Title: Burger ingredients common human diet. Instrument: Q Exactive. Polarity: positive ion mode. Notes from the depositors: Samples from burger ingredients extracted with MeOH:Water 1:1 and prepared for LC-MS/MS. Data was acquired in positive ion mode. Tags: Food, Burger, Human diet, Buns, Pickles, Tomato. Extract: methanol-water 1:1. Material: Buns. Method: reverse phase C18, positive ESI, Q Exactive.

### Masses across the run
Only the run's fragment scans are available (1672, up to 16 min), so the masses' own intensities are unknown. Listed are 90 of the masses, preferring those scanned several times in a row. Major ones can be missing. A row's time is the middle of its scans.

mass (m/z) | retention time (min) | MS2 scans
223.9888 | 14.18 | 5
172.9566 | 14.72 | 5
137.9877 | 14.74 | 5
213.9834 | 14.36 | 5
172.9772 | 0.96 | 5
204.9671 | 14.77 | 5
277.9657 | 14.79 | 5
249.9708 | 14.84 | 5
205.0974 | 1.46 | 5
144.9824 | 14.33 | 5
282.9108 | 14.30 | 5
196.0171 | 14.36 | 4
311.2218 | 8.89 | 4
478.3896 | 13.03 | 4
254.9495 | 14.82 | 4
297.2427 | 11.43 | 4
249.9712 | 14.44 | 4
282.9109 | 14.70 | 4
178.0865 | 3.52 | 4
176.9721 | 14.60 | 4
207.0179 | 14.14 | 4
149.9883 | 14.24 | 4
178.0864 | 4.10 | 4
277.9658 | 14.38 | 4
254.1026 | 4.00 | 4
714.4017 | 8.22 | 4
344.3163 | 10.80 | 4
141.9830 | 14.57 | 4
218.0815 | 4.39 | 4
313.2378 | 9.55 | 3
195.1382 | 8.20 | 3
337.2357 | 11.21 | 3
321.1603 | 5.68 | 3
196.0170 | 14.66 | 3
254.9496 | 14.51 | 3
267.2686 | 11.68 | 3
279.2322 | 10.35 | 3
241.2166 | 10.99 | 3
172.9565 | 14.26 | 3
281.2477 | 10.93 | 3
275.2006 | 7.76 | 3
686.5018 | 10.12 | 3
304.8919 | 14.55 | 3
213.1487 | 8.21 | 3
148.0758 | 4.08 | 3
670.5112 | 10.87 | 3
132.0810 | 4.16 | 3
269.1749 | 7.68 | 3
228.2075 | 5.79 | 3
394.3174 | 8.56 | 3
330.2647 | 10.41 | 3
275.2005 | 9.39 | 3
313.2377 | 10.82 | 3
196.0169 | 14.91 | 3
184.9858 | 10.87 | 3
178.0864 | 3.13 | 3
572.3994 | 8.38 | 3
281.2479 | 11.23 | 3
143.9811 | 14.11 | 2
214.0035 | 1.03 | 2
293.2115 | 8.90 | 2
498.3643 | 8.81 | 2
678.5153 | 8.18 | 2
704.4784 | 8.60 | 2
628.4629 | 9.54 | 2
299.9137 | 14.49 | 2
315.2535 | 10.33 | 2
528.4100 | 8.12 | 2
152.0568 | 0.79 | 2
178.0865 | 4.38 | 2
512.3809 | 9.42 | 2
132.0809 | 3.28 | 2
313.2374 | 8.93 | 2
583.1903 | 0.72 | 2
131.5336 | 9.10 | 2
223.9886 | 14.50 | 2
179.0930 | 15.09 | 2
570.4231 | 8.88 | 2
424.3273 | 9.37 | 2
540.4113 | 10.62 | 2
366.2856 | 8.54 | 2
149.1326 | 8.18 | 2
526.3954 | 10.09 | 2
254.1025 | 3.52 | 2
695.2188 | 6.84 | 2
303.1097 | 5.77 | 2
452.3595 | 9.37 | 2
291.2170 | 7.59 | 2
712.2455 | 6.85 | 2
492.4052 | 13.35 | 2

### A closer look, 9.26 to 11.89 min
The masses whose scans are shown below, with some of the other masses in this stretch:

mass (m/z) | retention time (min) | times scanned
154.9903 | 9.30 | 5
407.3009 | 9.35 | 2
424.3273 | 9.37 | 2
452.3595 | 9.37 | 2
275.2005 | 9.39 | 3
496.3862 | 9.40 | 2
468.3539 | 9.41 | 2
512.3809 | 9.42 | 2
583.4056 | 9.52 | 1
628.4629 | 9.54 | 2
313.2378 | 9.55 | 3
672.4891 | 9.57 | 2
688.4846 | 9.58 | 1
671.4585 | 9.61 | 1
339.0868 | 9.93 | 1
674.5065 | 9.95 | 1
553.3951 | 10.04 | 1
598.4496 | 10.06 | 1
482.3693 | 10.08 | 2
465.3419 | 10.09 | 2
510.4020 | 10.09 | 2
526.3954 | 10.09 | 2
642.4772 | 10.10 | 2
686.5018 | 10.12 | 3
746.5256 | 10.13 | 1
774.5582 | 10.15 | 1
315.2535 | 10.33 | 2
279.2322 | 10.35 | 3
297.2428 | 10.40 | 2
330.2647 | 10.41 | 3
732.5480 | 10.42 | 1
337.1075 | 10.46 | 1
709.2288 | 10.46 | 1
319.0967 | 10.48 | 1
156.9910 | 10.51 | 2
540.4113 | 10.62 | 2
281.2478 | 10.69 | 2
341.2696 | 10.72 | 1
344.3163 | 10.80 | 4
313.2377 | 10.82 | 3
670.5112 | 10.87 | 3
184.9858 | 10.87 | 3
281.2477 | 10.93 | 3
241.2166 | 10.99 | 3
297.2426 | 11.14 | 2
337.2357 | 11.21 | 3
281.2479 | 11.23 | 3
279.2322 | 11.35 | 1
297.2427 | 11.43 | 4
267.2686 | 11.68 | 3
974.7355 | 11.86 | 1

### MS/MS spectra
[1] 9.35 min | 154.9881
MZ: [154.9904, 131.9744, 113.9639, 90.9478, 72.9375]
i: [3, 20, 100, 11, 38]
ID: Reads as inorganic or metal-containing ion.

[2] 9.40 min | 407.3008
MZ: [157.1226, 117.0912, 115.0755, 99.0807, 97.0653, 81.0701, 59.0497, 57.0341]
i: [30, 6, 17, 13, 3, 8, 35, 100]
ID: Composition C21H43O7+; not identified further. Likely class: Organooxygen compounds.
Assigned peaks: 157.1226 C9H17O2+; 117.0912 C6H13O2+; 115.0755 C6H11O2+; 99.0807 C6H11O+; 81.0701 C6H9+; 59.0497 C3H7O+; 57.0341 C3H5O+

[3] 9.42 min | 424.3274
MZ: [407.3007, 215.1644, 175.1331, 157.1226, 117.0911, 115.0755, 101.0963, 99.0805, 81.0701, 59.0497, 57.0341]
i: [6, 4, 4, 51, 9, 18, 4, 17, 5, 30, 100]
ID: Tentatively C=CCOCC(C)OCC(C)OCC(C)OCC(C)OCC(C)OCC(C)O or a related isomer (C21H42O7, [M+NH4]+). Likely class: Organooxygen compounds.
Possible structures for C21H42O7 [M+NH4]+ (probability): C=CCOCC(C)OCC(C)OCC(C)OCC(C)OCC(C)OCC(C)O, p=0.47; C=CCOC(C)COC(C)COC(C)COC(C)COC(C)COC(C)CO (in silico), p=0.03; not listed, p=0.50
Assigned peaks: 407.3007 C21H43O7+; 157.1226 C9H17O2+; 117.0911 C6H13O2+; 115.0755 C6H11O2+; 101.0963 C6H13O+; 99.0805 C6H11O+; 81.0701 C6H9+; 59.0497 C3H7O+; 57.0341 C3H5O+

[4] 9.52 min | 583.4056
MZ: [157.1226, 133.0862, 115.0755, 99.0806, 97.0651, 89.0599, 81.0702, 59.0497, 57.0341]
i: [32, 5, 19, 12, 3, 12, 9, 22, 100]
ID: Composition C29H59O11+; not identified further. This ion alone may not settle the call.
Assigned peaks: 157.1226 C9H17O2+; 133.0862 C6H13O3+; 115.0755 C6H11O2+; 99.0806 C6H11O+; 89.0599 C4H9O2+; 81.0702 C6H9+; 59.0497 C3H7O+; 57.0341 C3H5O+

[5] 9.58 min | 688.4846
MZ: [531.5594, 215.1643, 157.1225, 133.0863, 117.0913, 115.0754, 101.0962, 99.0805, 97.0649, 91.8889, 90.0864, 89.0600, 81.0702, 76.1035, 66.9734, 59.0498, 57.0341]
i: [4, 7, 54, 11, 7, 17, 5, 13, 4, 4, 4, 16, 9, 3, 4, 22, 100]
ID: Ion C33H70NO13+, likely [M+NH4]+ of C33H66O13; structure open. Likely class: Organooxygen compounds.
Assigned peaks: 215.1643 C12H23O3+; 157.1225 C9H17O2+; 133.0863 C6H13O3+; 117.0913 C6H13O2+; 115.0754 C6H11O2+; 101.0962 C6H13O+; 99.0805 C6H11O+; 97.0649 C6H9O+; 89.0600 C4H9O2+; 81.0702 C6H9+; 59.0498 C3H7O+; 57.0341 C3H5O+

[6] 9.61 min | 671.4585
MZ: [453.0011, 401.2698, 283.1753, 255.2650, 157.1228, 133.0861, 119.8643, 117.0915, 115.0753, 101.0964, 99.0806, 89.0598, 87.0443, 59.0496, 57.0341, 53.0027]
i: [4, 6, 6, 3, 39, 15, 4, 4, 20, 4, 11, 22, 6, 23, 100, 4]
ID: Elutes with scan 5, and the two masses fit one molecule, C33H66O13, as [M+NH4]+ there and [M+H]+ here. That would make the ion C33H67O13+.
Assigned peaks: 283.1753 C12H27O7+; 157.1228 C9H17O2+; 133.0861 C6H13O3+; 115.0753 C6H11O2+; 101.0964 C6H13O+; 99.0806 C6H11O+; 89.0598 C4H9O2+; 87.0443 C4H7O2+; 59.0496 C3H7O+; 57.0341 C3H5O+

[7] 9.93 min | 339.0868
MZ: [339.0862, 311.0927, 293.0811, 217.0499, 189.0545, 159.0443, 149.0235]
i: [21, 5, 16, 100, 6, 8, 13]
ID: Composition C19H15O6+; not identified further.
Possible structures for C19H14O6 [M+H]+ (probability): O=C1OCC(c2ccc3c(c2)OCO3)C1=Cc1ccc2c(c1)OCO2, p=0.12; O=C(C1=CC(c2ccc3c(c2)OCO3)OC1)c1ccc2c(c1)OCO2, p=0.06; O=C1OCC(Cc2ccc3c(c2)OCO3)=C1c1ccc2c(c1)OCO2 (in silico), p=0.03; not listed, p=0.79
Assigned peaks: 339.0862 precursor; 311.0927 C18H15O5+; 293.0811 C18H13O4+; 217.0499 C12H9O4+; 189.0545 C11H9O3+; 159.0443 C10H7O2+; 149.0235 C8H5O3+

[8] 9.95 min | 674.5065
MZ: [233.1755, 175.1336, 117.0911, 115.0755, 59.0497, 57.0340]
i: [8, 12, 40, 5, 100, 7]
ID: PPG (11), CC(O)COC(C)COC(C)COC(C)COC(C)COC(C)COC(C)COC(C)COC(C)COC(C)COC(C)CO; C33H68O12, [M+NH4]+. No standard was run. Likely class: Organooxygen compounds.
Possible structures for C33H68O12 [M+NH4]+ (probability): PPG (11), CC(O)COC(C)COC(C)COC(C)COC(C)COC(C)COC(C)COC(C)COC(C)COC(C)COC(C)CO, p=0.94; not listed, p=0.06
Assigned peaks: 233.1755 C12H25O4+; 175.1336 C9H19O3+; 117.0911 C6H13O2+; 115.0755 C6H11O2+; 59.0497 C3H7O+; 57.0340 C3H5O+

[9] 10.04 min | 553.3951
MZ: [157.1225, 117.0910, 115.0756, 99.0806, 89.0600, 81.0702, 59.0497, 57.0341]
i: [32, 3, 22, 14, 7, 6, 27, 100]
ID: Composition C28H57O10+; not identified further. This ion alone may not settle the call.
Assigned peaks: 157.1225 C9H17O2+; 115.0756 C6H11O2+; 99.0806 C6H11O+; 89.0600 C4H9O2+; 81.0702 C6H9+; 59.0497 C3H7O+; 57.0341 C3H5O+

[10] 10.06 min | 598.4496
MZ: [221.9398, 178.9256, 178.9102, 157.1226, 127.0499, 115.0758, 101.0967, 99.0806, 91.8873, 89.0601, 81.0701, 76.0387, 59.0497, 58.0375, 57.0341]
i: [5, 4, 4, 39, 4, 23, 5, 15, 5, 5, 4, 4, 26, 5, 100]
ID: Small ions: 157.1226 C9H17O2+, 115.0758 C6H11O2+, 99.0806 C6H11O+, 89.0601 C4H9O2+, 59.0497 C3H7O+, 57.0341 C3H5O+.

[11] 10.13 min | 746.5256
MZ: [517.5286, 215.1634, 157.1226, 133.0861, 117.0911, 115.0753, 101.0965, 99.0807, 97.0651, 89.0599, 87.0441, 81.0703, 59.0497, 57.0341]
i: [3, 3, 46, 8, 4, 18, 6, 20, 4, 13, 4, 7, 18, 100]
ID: Ion C36H76NO14+, likely [M+NH4]+ of C36H72O14; structure open.
Possible structures for C36H72O14 [M+NH4]+ (probability): C=CCOCC(C)OCC(C)OCC(C)OCC(C)OCC(C)OCC(C)OCC(C)OCCOCCOCCOCCOCCOCCO (in silico), p=0.13; C=CCOC(C)COC(C)COC(C)COC(C)COC(C)COC(C)COC(C)COC(C)COC(C)COCC(O)COCC(O)CO (in silico), p=0.03; not listed, p=0.84
Assigned peaks: 157.1226 C9H17O2+; 133.0861 C6H13O3+; 117.0911 C6H13O2+; 115.0753 C6H11O2+; 101.0965 C6H13O+; 99.0807 C6H11O+; 89.0599 C4H9O2+; 81.0703 C6H9+; 59.0497 C3H7O+; 57.0341 C3H5O+

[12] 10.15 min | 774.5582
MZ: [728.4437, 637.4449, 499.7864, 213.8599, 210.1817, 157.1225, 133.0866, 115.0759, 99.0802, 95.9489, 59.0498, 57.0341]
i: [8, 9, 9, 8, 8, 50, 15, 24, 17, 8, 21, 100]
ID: Best ion formula, uncertain: C38H80NO14+.
Possible structures for C38H76O14 [M+NH4]+ (probability): C=CCOC(C)COC(C)COC(C)COC(C)COC(C)COC(C)COC(C)COC(C)COC(C)COCCOCCOCCOCCO (in silico), p=0.10; C=CCOCC(C)OCC(C)OCC(C)OCC(C)OCC(C)OCC(C)OCC(C)OCC(C)OCC(C)OCCOCCOCCOCCO (in silico), p=0.04; not listed, p=0.86
Assigned peaks: 157.1225 C9H17O2+; 133.0866 C6H13O3+; 115.0759 C6H11O2+; 99.0802 C6H11O+; 59.0498 C3H7O+; 57.0341 C3H5O+

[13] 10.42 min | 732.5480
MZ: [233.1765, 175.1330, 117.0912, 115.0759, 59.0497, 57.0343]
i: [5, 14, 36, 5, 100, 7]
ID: PPG (12), CC(O)COC(C)COC(C)COC(C)COC(C)COC(C)COC(C)COC(C)COC(C)COC(C)COC(C)COC(C)CO; C36H74O13, [M+NH4]+. No standard was run. Likely class: Organooxygen compounds.
Possible structures for C36H74O13 [M+NH4]+ (probability): PPG (12), CC(O)COC(C)COC(C)COC(C)COC(C)COC(C)COC(C)COC(C)COC(C)COC(C)COC(C)COC(C)CO, p=0.95; not listed, p=0.05
Assigned peaks: 175.1330 C9H19O3+; 117.0912 C6H13O2+; 115.0759 C6H11O2+; 59.0497 C3H7O+; 57.0343 C3H5O+

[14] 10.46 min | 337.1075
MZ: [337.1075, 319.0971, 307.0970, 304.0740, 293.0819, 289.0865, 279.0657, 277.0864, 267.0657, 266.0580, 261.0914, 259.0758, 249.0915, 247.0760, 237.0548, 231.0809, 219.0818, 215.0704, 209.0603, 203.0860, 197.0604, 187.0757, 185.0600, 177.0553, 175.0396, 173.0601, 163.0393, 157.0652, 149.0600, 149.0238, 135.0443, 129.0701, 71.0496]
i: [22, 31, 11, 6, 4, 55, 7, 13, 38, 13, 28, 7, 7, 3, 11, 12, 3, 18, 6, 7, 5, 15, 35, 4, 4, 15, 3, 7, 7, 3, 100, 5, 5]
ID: C20H18O6, seen as [M+H-H2O]+. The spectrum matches Sesamin, c1(C2OCC3C(c4ccc5c(c4)OCO5)OCC23)ccc2c(c1)OCO2 (MSI level 2).
Assigned peaks: 337.1075 precursor; 319.0971 C20H15O4+; 307.0970 C19H15O4+; 293.0819 C18H13O4+; 289.0865 C19H13O3+; 279.0657 C17H11O4+; 277.0864 C18H13O3+; 267.0657 C16H11O4+; 266.0580 C16H10O4+•; 261.0914 C18H13O2+; 259.0758 C18H11O2+; 249.0915 C17H13O2+; 247.0760 C17H11O2+; 237.0548 C15H9O3+; 231.0809 C17H11O+; 215.0704 C13H11O3+; 209.0603 C14H9O2+; 203.0860 C16H11+; 197.0604 C13H9O2+; 187.0757 C12H11O2+; 185.0600 C12H9O2+; 177.0553 C10H9O3+; 175.0396 C10H7O3+; 173.0601 C11H9O2+; 163.0393 C9H7O3+; 157.0652 C11H9O+; 149.0600 C9H9O2+; 149.0238 C8H5O3+; 135.0443 C8H7O2+; 129.0701 C10H9+; 71.0496 C4H7O+

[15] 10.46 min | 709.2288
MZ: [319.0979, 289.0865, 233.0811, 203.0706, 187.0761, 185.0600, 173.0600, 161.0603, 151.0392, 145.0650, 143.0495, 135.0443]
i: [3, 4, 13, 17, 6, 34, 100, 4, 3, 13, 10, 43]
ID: Comes out with scan 14, and together they fit one molecule, C20H18O6, as [M+H-H2O]+ there and [2M+H]+ here. That would make the ion C40H37O12+.
Assigned peaks: 289.0865 C19H13O3+; 233.0811 C13H13O4+; 203.0706 C12H11O3+; 187.0761 C12H11O2+; 185.0600 C12H9O2+; 173.0600 C11H9O2+; 161.0603 C10H9O2+; 145.0650 C10H9O+; 143.0495 C10H7O+; 135.0443 C8H7O2+

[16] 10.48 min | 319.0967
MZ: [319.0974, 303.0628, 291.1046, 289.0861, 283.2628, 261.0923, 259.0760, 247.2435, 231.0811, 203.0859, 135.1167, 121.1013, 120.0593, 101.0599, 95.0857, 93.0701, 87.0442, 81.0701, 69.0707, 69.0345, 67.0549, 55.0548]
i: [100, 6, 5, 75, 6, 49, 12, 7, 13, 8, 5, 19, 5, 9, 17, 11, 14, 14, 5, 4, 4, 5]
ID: Appears at about the same time as scan 14, and the two masses fit one molecule, C20H18O6, as [M+H-H2O]+ there and [M+H-2H2O]+ here. That would make the ion C20H15O4+.
Possible structures (probability): 5-[3-(1,3-benzodioxol-5-yl)phenyl]-1,3-benzodioxole, c1cc(-c2ccc3c(c2)OCO3)cc(-c2ccc3c(c2)OCO3)c1 as [M+H]+, p=0.05; c1cc(-c2ccc3c(c2)OCO3)ccc1-c1ccc2c(c1)OCO2 as [M+H]+ (in silico), p=0.04; Cc1cc2ccc3c(c2c(-c2ccc4c(c2)OCO4)c1CO)OCO3 as [M+H-H2O]+, p=0.04; not listed, p=0.87
Assigned peaks: 319.0974 precursor; 289.0861 C19H13O3+; 261.0923 C18H13O2+; 259.0760 C18H11O2+; 231.0811 C17H11O+; 203.0859 C16H11+; 87.0442 C4H7O2+; 69.0345 C4H5O+; 67.0549 C5H7+; 55.0548 C4H7+

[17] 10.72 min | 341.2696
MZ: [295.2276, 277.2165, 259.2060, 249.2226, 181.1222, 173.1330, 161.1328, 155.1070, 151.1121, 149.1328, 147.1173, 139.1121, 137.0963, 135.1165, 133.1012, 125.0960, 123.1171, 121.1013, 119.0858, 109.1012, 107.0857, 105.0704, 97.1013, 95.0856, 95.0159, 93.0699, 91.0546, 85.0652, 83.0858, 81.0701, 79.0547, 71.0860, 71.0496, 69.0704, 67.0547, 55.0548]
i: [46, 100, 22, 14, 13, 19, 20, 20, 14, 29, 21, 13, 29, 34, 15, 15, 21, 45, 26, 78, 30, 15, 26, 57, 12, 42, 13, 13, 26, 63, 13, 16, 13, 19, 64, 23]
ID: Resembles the [M+H]+ spectrum of FA 18:2;O (m/z 297.2424); the precursor differs by +C2H4O. Ion C20H37O4+, neutral C20H36O4. The link is tentative.
Assigned peaks: 173.1330 C13H17+; 161.1328 C12H17+; 155.1070 C9H15O2+; 151.1121 C10H15O+; 149.1328 C11H17+; 147.1173 C11H15+; 139.1121 C9H15O+; 137.0963 C9H13O+; 135.1165 C10H15+; 133.1012 C10H13+; 125.0960 C8H13O+; 123.1171 C9H15+; 121.1013 C9H13+; 119.0858 C9H11+; 109.1012 C8H13+; 107.0857 C8H11+; 105.0704 C8H9+; 97.1013 C7H13+; 95.0856 C7H11+; 93.0699 C7H9+; 91.0546 C7H7+; 85.0652 C5H9O+; 83.0858 C6H11+; 81.0701 C6H9+; 79.0547 C6H7+; 71.0860 C5H11+; 71.0496 C4H7O+; 69.0704 C5H9+; 67.0547 C5H7+; 55.0548 C4H7+

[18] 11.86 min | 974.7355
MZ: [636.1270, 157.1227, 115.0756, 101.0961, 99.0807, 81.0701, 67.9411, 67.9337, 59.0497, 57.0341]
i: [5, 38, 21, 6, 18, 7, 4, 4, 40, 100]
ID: Small ions: 157.1227 C9H17O2+, 115.0756 C6H11O2+, 101.0961 C6H13O+, 99.0807 C6H11O+, 81.0701 C6H9+, 59.0497 C3H7O+, 57.0341 C3H5O+.

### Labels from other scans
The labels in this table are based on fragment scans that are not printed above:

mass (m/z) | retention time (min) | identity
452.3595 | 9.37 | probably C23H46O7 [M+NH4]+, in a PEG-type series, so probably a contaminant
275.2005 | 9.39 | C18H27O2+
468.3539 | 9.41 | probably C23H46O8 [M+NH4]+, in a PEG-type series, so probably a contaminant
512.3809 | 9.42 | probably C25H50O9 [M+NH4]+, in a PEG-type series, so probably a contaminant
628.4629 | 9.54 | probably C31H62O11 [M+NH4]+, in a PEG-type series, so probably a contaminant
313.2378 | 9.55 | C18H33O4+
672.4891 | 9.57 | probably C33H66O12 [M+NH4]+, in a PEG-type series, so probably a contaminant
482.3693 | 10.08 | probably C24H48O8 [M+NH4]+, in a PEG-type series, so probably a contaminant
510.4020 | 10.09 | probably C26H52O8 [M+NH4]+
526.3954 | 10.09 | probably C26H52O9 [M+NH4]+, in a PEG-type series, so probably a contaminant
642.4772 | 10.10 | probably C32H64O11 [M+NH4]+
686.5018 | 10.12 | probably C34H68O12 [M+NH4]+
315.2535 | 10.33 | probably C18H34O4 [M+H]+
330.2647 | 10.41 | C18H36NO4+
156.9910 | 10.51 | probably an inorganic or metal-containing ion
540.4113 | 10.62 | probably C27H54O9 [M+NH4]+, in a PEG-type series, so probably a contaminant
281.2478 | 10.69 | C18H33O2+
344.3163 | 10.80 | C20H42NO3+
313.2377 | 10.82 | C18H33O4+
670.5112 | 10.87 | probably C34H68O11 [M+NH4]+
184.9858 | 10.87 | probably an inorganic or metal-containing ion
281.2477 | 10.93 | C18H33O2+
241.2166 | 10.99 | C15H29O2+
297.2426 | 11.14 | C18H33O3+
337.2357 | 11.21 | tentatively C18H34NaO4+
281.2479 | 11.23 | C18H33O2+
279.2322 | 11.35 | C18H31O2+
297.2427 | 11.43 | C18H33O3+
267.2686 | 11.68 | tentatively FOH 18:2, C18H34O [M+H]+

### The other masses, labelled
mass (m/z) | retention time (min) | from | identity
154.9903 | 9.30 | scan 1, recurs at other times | probably an inorganic or metal-containing ion (perhaps background, or a peak's tail)
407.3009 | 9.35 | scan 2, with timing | probably [M+H]+ of the molecule that gives 424.3273 (tentatively C=CCOCC(C)OCC(C)OCC(C)OCC(C)OCC(C)OCC(C)O or an isomer), usually a lab contaminant
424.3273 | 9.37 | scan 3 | tentatively C=CCOCC(C)OCC(C)OCC(C)OCC(C)OCC(C)OCC(C)O or an isomer, C21H42O7 [M+NH4]+, usually a lab contaminant
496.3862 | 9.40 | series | probably an ethoxylated polymer, in a series 44.026 Da apart in neutral mass
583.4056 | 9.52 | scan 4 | probably C29H59O11+
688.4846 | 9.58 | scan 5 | probably C33H66O13 [M+NH4]+, in a PEG-type series, so probably a contaminant
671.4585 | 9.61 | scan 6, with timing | probably [M+H]+ of the molecule that gives 688.4846 (C33H66O13), in a PEG-type series, so probably a contaminant
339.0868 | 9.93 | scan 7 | C19H15O6+
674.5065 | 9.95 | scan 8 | PPG (11), C33H68O12 [M+NH4]+, usually a lab contaminant
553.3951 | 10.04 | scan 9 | probably C28H57O10+
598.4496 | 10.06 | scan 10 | unlabelled
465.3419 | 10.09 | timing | probably [M+H]+ of the molecule that gives 482.3693 (C24H48O8), in a PEG-type series, so probably a contaminant
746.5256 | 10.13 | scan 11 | probably C36H72O14 [M+NH4]+, in a PEG-type series, so probably a contaminant
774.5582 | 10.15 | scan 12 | tentatively C38H80NO14+
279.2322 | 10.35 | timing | probably [M+H-2H2O]+ of the molecule that gives 315.2535 (C18H34O4)
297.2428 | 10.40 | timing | probably [M+H-H2O]+ of the molecule that gives 315.2535 (C18H34O4)
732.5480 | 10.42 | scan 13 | PPG (12), C36H74O13 [M+NH4]+, usually a lab contaminant
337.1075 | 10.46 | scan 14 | putatively Sesamin, C20H18O6 [M+H-H2O]+
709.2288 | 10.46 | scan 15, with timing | probably [2M+H]+ of the molecule that gives 337.1075 (putatively Sesamin)
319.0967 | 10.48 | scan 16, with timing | probably [M+H-2H2O]+ of the molecule that gives 337.1075 (putatively Sesamin)
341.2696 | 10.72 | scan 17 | probably C20H36O4 [M+H]+
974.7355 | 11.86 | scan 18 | unlabelled

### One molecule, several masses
- At 9.37 min, 2 masses probably come from one molecule, tentatively C=CCOCC(C)OCC(C)OCC(C)OCC(C)OCC(C)OCC(C)O or an isomer (C21H42O7), usually a lab contaminant: 424.3273 [M+NH4]+ and 407.3009 [M+H]+.
- At 9.58 min, 2 masses probably come from one molecule, C33H66O13, in a PEG-type series, so probably a contaminant: 688.4846 [M+NH4]+ and 671.4585 [M+H]+.
- At 10.08 min, 2 masses probably come from one molecule, C24H48O8, in a PEG-type series, so probably a contaminant: 482.3693 [M+NH4]+ and 465.3419 [M+H]+.
- At 10.33 min, 3 masses probably come from one molecule, C18H34O4: 315.2535 [M+H]+, 297.2428 [M+H-H2O]+ and 279.2322 [M+H-2H2O]+.
- At 10.46 min, 3 masses probably come from one molecule, putatively Sesamin (C20H18O6): 337.1075 [M+H-H2O]+, 319.0967 [M+H-2H2O]+ and 709.2288 [2M+H]+.